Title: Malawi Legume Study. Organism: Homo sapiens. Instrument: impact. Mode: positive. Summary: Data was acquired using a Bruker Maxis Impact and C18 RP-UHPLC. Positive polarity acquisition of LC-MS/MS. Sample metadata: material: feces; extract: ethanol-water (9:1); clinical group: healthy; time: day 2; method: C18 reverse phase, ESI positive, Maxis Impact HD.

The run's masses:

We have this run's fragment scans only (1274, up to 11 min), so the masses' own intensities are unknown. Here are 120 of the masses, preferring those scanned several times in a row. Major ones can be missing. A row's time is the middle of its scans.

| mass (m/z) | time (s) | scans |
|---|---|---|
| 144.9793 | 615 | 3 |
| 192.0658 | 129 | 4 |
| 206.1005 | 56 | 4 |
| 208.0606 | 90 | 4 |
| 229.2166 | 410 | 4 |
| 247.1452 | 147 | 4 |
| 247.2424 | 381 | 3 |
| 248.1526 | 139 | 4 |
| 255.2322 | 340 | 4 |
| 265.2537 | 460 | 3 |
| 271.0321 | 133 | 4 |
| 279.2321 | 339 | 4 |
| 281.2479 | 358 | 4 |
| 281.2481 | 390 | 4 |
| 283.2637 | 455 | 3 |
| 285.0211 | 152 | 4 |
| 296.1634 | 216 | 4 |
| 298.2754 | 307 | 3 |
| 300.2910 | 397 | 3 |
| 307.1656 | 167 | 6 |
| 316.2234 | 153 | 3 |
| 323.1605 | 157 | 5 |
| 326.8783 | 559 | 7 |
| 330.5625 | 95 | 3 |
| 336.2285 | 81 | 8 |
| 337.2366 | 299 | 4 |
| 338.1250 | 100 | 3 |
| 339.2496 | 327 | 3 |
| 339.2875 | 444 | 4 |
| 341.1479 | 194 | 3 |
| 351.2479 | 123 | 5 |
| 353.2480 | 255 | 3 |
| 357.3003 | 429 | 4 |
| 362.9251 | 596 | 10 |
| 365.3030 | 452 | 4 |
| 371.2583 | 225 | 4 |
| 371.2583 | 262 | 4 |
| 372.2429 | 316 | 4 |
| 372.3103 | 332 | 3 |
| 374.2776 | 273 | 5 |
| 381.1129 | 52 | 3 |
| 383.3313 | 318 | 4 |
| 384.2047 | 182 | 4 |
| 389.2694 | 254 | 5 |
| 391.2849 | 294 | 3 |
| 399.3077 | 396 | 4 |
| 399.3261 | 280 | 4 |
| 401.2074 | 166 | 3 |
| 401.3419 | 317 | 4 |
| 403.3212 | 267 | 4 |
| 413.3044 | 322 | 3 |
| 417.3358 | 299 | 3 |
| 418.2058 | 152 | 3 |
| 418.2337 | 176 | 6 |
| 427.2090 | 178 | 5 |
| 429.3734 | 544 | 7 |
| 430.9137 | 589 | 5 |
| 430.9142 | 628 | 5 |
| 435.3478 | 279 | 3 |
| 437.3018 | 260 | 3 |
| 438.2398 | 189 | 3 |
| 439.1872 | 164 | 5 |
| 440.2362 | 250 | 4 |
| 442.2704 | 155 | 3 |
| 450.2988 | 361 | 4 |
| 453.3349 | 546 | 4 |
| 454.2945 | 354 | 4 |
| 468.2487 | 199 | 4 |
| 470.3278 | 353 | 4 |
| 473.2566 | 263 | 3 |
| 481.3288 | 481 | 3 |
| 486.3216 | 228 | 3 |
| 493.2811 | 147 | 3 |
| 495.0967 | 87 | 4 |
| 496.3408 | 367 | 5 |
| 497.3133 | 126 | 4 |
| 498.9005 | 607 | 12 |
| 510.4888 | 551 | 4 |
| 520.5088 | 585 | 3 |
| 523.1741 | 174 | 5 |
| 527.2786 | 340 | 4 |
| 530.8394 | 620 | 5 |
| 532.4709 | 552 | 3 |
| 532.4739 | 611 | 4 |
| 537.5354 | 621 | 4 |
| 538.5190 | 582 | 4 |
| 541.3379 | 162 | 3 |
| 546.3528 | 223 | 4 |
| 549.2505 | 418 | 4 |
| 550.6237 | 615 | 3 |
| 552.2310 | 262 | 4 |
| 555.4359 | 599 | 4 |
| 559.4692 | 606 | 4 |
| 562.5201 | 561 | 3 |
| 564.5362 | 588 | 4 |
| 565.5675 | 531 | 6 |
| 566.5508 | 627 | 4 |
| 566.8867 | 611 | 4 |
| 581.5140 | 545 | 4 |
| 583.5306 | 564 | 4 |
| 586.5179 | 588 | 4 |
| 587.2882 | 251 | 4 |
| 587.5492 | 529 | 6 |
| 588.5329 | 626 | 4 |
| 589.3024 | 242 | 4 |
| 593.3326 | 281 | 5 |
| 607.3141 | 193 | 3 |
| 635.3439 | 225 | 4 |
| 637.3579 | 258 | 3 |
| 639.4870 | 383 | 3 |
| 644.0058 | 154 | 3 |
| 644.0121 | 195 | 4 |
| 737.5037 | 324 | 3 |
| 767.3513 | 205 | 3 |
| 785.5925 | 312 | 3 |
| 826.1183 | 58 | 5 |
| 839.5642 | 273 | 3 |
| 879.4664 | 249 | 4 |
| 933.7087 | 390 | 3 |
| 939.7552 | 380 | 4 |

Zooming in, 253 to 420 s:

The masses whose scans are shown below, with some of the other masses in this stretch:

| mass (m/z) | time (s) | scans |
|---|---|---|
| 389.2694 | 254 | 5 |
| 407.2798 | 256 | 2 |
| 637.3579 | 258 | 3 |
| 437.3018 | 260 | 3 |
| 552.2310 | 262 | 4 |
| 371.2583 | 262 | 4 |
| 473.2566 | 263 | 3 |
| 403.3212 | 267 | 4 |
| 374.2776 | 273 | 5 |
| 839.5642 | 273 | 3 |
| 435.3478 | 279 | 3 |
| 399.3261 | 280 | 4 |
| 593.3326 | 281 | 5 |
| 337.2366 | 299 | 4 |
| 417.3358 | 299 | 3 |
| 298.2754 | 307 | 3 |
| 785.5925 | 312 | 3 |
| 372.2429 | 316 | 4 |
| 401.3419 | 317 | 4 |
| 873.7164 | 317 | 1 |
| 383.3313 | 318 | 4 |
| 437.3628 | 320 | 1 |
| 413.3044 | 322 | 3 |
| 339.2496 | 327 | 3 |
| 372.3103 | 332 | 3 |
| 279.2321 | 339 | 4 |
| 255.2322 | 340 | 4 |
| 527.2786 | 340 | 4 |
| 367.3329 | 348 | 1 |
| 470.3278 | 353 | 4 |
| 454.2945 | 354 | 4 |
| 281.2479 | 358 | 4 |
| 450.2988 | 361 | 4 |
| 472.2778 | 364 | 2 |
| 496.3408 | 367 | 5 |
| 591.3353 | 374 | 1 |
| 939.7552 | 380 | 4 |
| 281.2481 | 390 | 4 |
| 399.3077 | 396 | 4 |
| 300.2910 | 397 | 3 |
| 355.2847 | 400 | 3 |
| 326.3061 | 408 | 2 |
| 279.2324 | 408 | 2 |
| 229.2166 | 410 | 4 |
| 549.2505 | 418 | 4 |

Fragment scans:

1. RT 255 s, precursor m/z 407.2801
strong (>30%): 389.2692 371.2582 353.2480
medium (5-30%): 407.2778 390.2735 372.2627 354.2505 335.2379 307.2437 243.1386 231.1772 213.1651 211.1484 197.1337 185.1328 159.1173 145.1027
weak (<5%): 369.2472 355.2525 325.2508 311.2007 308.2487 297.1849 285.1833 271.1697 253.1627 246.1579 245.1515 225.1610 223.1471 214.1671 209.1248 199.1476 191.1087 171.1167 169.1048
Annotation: [M+H]+ of C24H38O5; best candidate, uncertain: 3-alpha-7-beta-12-keto, CC(CCC(=O)O)C1CCC2C3C(O)CC4CC(O)CCC4(C)C3CC(=O)C12C. Estimated probability 0.57. Likely class: Steroids and steroid derivatives.
Possible structures for C24H38O5 [M+H]+ (probability):
- 3-alpha-7-beta-12-keto, CC(CCC(=O)O)C1CCC2C3C(O)CC4CC(O)CCC4(C)C3CC(=O)C12C: 57%
- 3alpha,12beta-Dihydroxy-11-oxo-5beta-cholan-24-oic Acid, CC(CCC(=O)O)C1CCC2C3CCC4CC(O)CCC4(C)C3C(=O)C(O)C12C: 5%
- CC(CCC(=O)O)C1CC(=O)C2C3CCC4CC(O)CCC4(C)C3CC(O)C12C: 4%
- not listed: 34%
Peak formulas, by exact mass:
- m/z 407.2778 C24H39O5+ precursor
- m/z 389.2692 C24H37O4+ (loss of H2O)
- m/z 371.2582 C24H35O3+ (loss of 2 H2O)
- m/z 353.2480 C24H33O2+ (loss of 3 H2O)
- m/z 335.2379 C24H31O+
- m/z 211.1484 C16H19+
- m/z 199.1476 C15H19+
- m/z 185.1328 C14H17+
- m/z 159.1173 C12H15+

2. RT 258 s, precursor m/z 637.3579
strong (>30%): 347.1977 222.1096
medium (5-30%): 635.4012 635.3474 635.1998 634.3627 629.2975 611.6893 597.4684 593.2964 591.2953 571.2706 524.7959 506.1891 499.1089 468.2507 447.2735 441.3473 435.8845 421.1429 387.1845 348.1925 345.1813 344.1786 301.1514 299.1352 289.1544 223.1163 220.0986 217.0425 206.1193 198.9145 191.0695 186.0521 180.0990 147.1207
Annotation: Tentative composition C32H54NaO11+. A better scan would help confirm this. Estimated probability 0.56.
Peak formulas, by exact mass:
- m/z 447.2735 C26H39O6+
- m/z 387.1845 C15H31O11+
- m/z 348.1925 C20H28O5+•
- m/z 191.0695 C11H11O3+

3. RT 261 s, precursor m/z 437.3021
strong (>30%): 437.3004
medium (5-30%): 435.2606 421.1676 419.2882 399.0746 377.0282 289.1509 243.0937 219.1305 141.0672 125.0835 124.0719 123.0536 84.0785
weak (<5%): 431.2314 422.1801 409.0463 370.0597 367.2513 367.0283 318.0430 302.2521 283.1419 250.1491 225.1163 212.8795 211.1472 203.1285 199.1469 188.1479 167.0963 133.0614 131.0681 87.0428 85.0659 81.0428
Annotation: Tentative composition C27H42NaO3+. This ion alone may not settle the call.

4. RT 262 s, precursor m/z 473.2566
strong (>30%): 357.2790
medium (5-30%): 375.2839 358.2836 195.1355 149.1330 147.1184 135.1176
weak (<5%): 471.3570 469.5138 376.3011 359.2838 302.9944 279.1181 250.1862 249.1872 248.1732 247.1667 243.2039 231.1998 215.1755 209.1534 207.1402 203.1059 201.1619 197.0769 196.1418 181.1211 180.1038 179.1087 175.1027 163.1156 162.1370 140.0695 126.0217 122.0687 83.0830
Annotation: Ion formula C24H41O7S+; adduct and structure open. A better scan would help confirm this.

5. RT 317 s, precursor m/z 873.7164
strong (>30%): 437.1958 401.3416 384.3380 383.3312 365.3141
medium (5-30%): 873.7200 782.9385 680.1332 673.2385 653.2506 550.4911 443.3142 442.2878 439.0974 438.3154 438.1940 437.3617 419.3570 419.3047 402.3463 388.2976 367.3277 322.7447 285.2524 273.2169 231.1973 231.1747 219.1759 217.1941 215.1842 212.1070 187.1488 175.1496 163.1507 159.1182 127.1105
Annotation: Tentative composition C54H97O8+. A better scan would help confirm this. Estimated probability 0.79.
Peak formulas, by exact mass:
- m/z 873.7200 C54H97O8+ precursor
- m/z 443.3142 C28H43O4+
- m/z 437.3617 C27H49O4+
- m/z 401.3416 C27H45O2+
- m/z 384.3380 C27H44O+•
- m/z 383.3312 C27H43O+
- m/z 231.1747 C16H23O+
- m/z 217.1941 C16H25+
- m/z 187.1488 C14H19+

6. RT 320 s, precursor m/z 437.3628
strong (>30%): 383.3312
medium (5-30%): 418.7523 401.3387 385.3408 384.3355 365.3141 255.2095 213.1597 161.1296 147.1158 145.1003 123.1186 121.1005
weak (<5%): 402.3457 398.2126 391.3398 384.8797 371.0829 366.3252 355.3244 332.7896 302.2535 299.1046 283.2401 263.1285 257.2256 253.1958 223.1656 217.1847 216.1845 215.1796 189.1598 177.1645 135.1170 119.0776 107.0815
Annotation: Tentatively 5beta-cholestane-3alpha,7alpha,12alpha,26-tetrol, CC(CO)CCCC(C)C1CCC2C3C(O)CC4CC(O)CCC4(C)C3CC(O)C12C or a related isomer (C27H48O4, [M+H]+). Estimated probability 0.56. Likely class: Steroids and steroid derivatives.
Possible structures for C27H48O4 [M+H]+ (probability):
- 5beta-cholestane-3alpha,7alpha,12alpha,26-tetrol, CC(CO)CCCC(C)C1CCC2C3C(O)CC4CC(O)CCC4(C)C3CC(O)C12C: 14%
- Cholestane-3,7,12,25-tetrol, CC(CCCC(C)(C)O)C1CCC2C3C(O)CC4CC(O)CCC4(C)C3CC(O)C12C: 11%
- not listed: 75%
Peak formulas, by exact mass:
- m/z 383.3312 C27H43O+ (loss of 3 H2O)
- m/z 177.1645 C13H21+
- m/z 147.1158 C11H15+
- m/z 145.1003 C11H13+
- m/z 135.1170 C10H15+
- m/z 121.1005 C9H13+

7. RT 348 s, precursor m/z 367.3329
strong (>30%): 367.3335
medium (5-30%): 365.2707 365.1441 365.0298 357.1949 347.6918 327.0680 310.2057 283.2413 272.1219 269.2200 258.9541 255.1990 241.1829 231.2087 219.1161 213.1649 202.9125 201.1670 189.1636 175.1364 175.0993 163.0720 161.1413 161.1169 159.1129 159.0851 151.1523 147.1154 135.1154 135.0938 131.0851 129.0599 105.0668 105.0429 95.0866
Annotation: Tentative composition C22H43N2O2+. The call may need more than this one scan.

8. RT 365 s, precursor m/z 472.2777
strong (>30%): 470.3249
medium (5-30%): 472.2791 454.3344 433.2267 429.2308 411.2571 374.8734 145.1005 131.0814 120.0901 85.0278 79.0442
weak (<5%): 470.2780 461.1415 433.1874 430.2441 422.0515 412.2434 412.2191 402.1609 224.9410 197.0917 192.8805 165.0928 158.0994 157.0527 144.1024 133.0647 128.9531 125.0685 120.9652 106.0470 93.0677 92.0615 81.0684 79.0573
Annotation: Fragments with one fitting formula: 145.1005 C11H13+, 131.0814 C5H11N2O2+, 85.0278 C4H5O2+.

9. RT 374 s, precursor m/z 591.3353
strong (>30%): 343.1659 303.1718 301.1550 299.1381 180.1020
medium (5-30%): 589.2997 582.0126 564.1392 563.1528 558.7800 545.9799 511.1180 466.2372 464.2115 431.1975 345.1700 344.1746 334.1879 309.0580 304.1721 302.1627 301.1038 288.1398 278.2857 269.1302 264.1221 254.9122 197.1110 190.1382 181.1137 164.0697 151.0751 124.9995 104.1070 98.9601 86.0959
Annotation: Fragments with one fitting formula: 104.1070 C5H14NO+, 86.0959 C5H12N+.

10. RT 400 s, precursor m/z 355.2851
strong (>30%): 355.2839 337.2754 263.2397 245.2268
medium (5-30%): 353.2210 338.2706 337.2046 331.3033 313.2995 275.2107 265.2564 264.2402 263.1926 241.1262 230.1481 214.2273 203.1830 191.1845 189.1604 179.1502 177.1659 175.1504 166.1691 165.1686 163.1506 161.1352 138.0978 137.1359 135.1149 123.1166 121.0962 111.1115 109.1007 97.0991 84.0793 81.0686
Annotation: Ion formula C21H39O4+; adduct and structure open.

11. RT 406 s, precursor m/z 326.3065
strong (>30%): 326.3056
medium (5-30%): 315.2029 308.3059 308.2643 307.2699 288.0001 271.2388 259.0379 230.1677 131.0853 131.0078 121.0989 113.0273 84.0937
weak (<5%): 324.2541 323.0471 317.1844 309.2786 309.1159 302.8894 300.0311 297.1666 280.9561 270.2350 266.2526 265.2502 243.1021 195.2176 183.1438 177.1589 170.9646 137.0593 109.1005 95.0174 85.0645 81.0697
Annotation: Ion formula C20H40NO2+; adduct and structure open. A better scan would help confirm this.

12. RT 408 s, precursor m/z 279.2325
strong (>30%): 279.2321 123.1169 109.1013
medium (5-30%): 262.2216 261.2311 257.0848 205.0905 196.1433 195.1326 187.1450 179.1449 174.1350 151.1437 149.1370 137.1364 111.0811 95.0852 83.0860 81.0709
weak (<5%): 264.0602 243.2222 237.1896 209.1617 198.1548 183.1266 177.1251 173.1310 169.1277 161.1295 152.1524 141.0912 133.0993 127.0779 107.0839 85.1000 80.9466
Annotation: Ion formula C18H31O2+; adduct and structure open.

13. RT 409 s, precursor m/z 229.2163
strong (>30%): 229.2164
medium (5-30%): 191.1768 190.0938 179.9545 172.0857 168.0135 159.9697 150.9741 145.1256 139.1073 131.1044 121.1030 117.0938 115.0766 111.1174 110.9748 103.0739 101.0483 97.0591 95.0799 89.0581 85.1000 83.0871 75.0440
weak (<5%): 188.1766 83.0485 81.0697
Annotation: Ion C14H29O2+, likely [M+H]+ of C14H28O2; structure open.

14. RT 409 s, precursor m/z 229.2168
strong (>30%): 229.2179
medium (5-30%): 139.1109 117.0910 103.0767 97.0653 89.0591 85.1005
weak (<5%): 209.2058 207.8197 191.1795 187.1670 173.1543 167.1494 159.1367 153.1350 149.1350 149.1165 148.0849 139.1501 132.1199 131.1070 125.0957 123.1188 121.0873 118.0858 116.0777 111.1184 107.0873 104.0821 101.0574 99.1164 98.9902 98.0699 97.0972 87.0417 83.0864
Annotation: Fragments with one fitting formula: 131.1070 C7H15O2+, 117.0910 C6H13O2+, 99.1164 C7H15+, 89.0591 C4H9O2+, 85.1005 C6H13+. Commonly read as 89.0591 (polyethylene glycol unit), though other structures fit.

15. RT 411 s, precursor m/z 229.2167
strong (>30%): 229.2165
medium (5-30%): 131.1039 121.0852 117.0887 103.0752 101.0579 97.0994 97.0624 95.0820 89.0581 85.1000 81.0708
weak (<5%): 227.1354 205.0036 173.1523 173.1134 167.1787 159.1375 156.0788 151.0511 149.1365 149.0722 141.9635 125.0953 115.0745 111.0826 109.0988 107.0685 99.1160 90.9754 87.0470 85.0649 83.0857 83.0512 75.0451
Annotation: Ion formula C14H29O2+; adduct and structure open. A better scan would help confirm this.

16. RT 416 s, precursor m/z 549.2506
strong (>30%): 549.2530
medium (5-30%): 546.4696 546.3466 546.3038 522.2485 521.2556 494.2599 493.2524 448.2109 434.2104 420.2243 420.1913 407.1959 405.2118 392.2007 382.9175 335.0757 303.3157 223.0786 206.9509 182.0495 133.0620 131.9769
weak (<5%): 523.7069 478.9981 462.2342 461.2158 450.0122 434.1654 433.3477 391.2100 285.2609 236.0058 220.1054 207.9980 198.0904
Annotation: Precursor loses CO to 521.2556.

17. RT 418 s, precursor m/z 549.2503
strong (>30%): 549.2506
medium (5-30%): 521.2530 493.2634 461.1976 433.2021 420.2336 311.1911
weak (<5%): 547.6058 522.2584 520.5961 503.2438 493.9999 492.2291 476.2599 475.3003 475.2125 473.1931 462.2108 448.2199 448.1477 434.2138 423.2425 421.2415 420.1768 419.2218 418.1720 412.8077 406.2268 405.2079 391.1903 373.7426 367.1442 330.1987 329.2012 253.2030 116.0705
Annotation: Tentative composition C33H33N4O4+.

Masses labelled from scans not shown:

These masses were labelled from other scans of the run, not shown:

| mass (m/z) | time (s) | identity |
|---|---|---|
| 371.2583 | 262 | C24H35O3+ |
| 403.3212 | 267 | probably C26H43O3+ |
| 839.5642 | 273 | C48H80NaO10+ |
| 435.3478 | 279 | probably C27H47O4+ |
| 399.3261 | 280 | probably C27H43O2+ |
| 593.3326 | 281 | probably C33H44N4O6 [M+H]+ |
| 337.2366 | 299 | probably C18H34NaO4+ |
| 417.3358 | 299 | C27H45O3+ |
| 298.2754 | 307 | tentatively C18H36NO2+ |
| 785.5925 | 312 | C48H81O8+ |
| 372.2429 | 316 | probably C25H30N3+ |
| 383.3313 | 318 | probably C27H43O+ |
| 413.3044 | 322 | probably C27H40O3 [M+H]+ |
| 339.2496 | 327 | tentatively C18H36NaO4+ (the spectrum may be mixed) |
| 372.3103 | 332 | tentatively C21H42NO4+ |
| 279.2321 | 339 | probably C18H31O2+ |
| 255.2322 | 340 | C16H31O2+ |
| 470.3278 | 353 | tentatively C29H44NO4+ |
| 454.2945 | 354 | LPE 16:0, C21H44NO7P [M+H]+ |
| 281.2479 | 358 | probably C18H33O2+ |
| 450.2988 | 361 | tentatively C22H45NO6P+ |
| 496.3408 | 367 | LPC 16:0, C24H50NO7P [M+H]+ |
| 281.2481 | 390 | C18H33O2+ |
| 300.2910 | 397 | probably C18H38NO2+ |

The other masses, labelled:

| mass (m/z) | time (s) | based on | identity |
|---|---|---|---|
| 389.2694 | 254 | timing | probably [M+H-H2O]+ of the molecule that gives 407.2798 (tentatively 3-alpha-7-beta-12-keto) |
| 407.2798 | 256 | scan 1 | tentatively 3-alpha-7-beta-12-keto, C24H38O5 [M+H]+ |
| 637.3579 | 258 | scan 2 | tentatively C32H54NaO11+ |
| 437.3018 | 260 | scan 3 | tentatively C27H42NaO3+ |
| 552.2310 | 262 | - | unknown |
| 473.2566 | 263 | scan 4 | probably C24H41O7S+ |
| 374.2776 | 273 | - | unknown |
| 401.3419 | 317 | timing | probably [M+H-2H2O]+ of the molecule that gives 437.3628 (C27H48O4) |
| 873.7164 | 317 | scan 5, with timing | probably [2M+H]+ of the molecule that gives 437.3628 (C27H48O4) |
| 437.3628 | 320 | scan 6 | tentatively 5beta-cholestane-3alpha,7alpha,12alpha,26-tetrol or an isomer, C27H48O4 [M+H]+ |
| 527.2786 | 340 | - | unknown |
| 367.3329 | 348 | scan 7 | tentatively C22H43N2O2+ |
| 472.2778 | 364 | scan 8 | unknown |
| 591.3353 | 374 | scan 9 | unknown |
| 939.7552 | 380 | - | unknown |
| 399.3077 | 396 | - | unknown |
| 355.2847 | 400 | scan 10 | probably C21H39O4+ |
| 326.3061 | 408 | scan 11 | probably C20H40NO2+ |
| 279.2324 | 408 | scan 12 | probably C18H31O2+ |
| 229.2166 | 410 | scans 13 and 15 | probably C14H28O2 [M+H]+ |
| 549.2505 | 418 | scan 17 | tentatively C33H33N4O4+ |

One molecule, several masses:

- At 256 s, 2 masses probably come from one molecule, tentatively 3-alpha-7-beta-12-keto (C24H38O5): 407.2798 [M+H]+ and 389.2694 [M+H-H2O]+.
- At 320 s, 3 masses probably come from one molecule, tentatively 5beta-cholestane-3alpha,7alpha,12alpha,26-tetrol or an isomer (C27H48O4): 437.3628 [M+H]+, 401.3419 [M+H-2H2O]+ and 873.7164 [2M+H]+.